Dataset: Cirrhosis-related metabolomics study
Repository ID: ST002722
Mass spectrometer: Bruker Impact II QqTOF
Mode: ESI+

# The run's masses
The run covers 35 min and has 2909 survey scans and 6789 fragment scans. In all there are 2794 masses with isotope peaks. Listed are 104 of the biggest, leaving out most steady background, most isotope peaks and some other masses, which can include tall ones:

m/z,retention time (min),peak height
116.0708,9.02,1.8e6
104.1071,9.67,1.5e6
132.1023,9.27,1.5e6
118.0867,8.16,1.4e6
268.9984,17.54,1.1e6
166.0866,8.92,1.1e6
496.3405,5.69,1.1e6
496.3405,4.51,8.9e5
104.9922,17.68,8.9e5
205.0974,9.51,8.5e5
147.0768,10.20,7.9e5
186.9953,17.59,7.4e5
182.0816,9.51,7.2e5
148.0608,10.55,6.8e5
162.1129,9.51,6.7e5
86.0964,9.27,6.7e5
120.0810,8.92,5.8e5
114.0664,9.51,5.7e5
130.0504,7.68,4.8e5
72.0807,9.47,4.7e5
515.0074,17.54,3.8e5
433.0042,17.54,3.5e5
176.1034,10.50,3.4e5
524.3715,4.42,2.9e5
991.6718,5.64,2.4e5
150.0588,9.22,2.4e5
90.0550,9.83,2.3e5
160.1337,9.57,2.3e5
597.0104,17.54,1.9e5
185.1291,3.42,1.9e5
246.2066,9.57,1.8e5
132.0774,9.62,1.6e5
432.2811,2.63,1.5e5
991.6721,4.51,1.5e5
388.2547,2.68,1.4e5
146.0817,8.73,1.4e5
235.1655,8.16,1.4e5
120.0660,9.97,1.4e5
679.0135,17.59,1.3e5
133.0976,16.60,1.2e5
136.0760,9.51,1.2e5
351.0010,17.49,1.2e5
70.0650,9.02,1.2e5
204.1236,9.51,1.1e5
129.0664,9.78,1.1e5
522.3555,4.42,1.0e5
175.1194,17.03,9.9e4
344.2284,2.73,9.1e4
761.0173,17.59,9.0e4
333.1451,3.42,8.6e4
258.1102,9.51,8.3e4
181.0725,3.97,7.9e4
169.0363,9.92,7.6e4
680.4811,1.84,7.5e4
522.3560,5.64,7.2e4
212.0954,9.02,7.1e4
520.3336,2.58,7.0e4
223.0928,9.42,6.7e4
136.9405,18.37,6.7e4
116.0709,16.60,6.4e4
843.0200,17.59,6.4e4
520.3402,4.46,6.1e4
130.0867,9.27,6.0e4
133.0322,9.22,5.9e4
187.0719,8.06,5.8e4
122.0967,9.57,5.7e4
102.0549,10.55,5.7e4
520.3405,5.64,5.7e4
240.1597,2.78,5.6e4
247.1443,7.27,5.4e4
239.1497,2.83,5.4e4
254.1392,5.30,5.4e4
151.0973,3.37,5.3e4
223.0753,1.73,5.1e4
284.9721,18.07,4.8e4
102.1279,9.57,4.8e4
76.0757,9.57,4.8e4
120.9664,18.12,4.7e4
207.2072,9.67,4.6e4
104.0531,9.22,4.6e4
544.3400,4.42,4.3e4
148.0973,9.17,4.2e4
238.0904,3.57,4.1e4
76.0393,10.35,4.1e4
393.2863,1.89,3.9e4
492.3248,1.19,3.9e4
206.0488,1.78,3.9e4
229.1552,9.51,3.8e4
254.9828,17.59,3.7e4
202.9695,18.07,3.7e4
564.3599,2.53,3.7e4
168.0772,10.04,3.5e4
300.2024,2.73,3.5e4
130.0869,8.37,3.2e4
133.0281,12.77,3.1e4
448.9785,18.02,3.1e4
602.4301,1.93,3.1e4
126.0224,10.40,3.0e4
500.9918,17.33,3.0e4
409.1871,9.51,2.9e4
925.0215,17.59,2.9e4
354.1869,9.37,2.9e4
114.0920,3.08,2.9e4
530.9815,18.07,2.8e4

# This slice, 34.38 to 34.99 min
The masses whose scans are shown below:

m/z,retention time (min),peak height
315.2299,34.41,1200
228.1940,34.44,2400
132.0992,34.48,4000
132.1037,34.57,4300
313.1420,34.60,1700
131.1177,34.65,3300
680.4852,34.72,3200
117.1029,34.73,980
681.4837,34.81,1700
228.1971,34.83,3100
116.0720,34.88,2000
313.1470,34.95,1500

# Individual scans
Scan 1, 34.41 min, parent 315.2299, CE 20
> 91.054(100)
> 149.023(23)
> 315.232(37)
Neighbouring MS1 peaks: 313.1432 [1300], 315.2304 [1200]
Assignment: Best ion formula, uncertain: C21H31O2+. A better scan would help confirm this.
Peak formulas, by exact mass: m/z 91.054 C7H7+ | m/z 315.232 precursor

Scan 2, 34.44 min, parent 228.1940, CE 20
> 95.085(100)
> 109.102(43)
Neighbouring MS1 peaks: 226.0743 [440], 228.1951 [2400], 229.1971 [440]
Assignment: Ion formula C13H26NO2+; adduct and structure open.
Peak formulas, by exact mass: m/z 95.085 C7H11+ | m/z 109.102 C8H13+

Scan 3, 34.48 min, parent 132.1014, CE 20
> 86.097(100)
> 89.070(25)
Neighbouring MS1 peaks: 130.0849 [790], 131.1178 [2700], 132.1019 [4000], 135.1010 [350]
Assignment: Likely formula C6H13NO2 ([M+H]+, ion C6H14NO2+). Likely class: Carboxylic acids and derivatives.
Peak formulas, by exact mass: m/z 86.097 C5H12N+ (loss of CH2O2)
Candidates for C6H13NO2 [M+H]+, with the chance of each: Leucine, CC(C)CC(N)C(=O)O, p=13% | Isoleucine, CCC(C)C(N)C(=O)O, p=7% | not listed, p=80%

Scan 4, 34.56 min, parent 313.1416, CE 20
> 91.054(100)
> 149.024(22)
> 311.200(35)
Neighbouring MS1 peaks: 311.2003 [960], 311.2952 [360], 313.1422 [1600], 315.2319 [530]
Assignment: [M+H]+ of C19H20O4; probably Benzyl butyl phthalate, CCCCOC(=O)c1ccccc1C(=O)OCc1ccccc1 or a near isomer. Likely class: Benzene and substituted derivatives. A better scan would help confirm this.
Peak formulas, by exact mass: m/z 91.054 C7H7+ | m/z 149.024 C8H5O3+

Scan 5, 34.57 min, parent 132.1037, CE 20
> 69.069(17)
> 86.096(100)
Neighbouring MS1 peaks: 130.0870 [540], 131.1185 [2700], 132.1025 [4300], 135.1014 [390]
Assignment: Ion formula C6H14NO2+; adduct and structure open. A better scan would help confirm this.
Peak formulas, by exact mass: m/z 69.069 C5H9+ (loss of CH5NO2) | m/z 86.096 C5H12N+ (loss of CH2O2)
Candidates for C6H13NO2 [M+H]+, with the chance of each: Isoleucine, CCC(C)C(N)C(=O)O, p=13% | Leucine, CC(C)CC(N)C(=O)O, p=6% | not listed, p=81%

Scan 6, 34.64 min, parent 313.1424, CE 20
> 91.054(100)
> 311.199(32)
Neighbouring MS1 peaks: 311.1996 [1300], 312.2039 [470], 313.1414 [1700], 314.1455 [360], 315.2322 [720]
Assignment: Tentatively Benzyl butyl phthalate, CCCCOC(=O)c1ccccc1C(=O)OCc1ccccc1 or a related isomer (C19H20O4, [M+H]+). A better scan would help confirm this.
Peak formulas, by exact mass: m/z 91.054 C7H7+

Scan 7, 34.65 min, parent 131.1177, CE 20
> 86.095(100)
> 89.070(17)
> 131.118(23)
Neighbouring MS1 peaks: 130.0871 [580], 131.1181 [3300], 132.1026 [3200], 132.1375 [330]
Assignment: Likely formula C6H14N2O ([M+H]+, ion C6H15N2O+). A better scan would help confirm this.
Peak formulas, by exact mass: m/z 86.095 C5H12N+ (loss of CH3NO) | m/z 89.070 C3H9N2O+ (loss of C3H6) | m/z 131.118 precursor

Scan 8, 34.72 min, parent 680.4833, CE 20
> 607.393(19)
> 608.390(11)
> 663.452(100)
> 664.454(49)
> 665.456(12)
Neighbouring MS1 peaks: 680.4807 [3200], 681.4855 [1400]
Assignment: Best ion formula, uncertain: C42H67NO4P+.
Peak formulas, by exact mass: m/z 607.393 C38H56O4P+ (loss of C4H11N) | m/z 608.390 C37H55NO4P+ (loss of C5H12) | m/z 663.452 C42H64O4P+ (loss of NH3)

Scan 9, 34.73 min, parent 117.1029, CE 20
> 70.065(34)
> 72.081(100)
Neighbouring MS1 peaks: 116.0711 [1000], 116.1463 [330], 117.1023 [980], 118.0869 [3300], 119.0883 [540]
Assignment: Likely formula C5H12N2O ([M+H]+, ion C5H13N2O+). A better scan would help confirm this.
Peak formulas, by exact mass: m/z 70.065 C4H8N+ (loss of CH5NO) | m/z 72.081 C4H10N+ (loss of CH3NO)

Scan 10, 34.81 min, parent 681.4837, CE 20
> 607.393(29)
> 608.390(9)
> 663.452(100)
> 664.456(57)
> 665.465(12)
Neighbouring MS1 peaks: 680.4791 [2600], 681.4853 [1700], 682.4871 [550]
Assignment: Candidate ion formulas, none certain: C36H65N4O8+, score 0.13; C41H65N2O6+, score 0.11. Losses from the precursor: NH3 to 664.456.

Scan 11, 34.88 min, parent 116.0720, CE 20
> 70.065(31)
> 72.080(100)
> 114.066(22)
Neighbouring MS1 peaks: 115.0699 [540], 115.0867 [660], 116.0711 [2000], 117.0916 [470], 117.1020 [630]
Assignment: Likely formula C5H9NO2 ([M+H]+, ion C5H10NO2+).
Peak formulas, by exact mass: m/z 70.065 C4H8N+ (loss of CH2O2) | m/z 72.080 C4H10N+ (loss of CO2)
Candidates for C5H9NO2 [M+H]+, with the chance of each: cyclopropyl(methyl)carbamic acid, CN(C(=O)O)C1CC1, p=5% | 4,4-dimethyl-1,3-oxazolidin-2-one, CC1(C)COC(=O)N1, p=5% | butylidenecarbamic acid, CCCC=NC(=O)O, p=3% | not listed, p=87%

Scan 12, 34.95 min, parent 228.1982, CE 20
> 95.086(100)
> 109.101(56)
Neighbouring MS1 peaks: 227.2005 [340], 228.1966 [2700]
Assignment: Ion formula C13H26NO2+; adduct and structure open. A better scan would help confirm this.
Peak formulas, by exact mass: m/z 95.086 C7H11+ | m/z 109.101 C8H13+

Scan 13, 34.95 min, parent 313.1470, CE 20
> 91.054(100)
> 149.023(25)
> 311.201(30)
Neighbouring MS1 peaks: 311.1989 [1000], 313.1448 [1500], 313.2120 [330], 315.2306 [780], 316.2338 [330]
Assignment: Tentatively Benzyl butyl phthalate, CCCCOC(=O)c1ccccc1C(=O)OCc1ccccc1 or a related isomer (C19H20O4, [M+H]+). Likely class: Benzene and substituted derivatives.
Peak formulas, by exact mass: m/z 91.054 C7H7+ | m/z 149.023 C8H5O3+

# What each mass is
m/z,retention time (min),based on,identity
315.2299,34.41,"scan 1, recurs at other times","tentatively C21H31O2+ (perhaps background, or a peak's tail)"
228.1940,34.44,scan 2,C13H26NO2+
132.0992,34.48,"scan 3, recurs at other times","probably C6H13NO2 [M+H]+ (perhaps background, or a peak's tail)"
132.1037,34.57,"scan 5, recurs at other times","probably C6H14NO2+ (perhaps background, or a peak's tail)"
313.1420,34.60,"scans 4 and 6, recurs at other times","likely Benzyl butyl phthalate or an isomer, C19H20O4 [M+H]+, usually a lab contaminant (perhaps background, or a peak's tail)"
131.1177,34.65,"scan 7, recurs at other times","probably C6H14N2O [M+H]+ (perhaps background, or a peak's tail)"
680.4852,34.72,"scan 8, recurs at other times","tentatively C42H67NO4P+ (perhaps background, or a peak's tail)"
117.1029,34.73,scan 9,probably C5H12N2O [M+H]+
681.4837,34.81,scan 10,unknown
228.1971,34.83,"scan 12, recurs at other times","probably C13H26NO2+ (perhaps background, or a peak's tail)"
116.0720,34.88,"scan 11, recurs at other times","probably C5H9NO2 [M+H]+ (perhaps background, or a peak's tail)"
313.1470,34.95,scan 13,"tentatively Benzyl butyl phthalate or an isomer, C19H20O4 [M+H]+, usually a lab contaminant"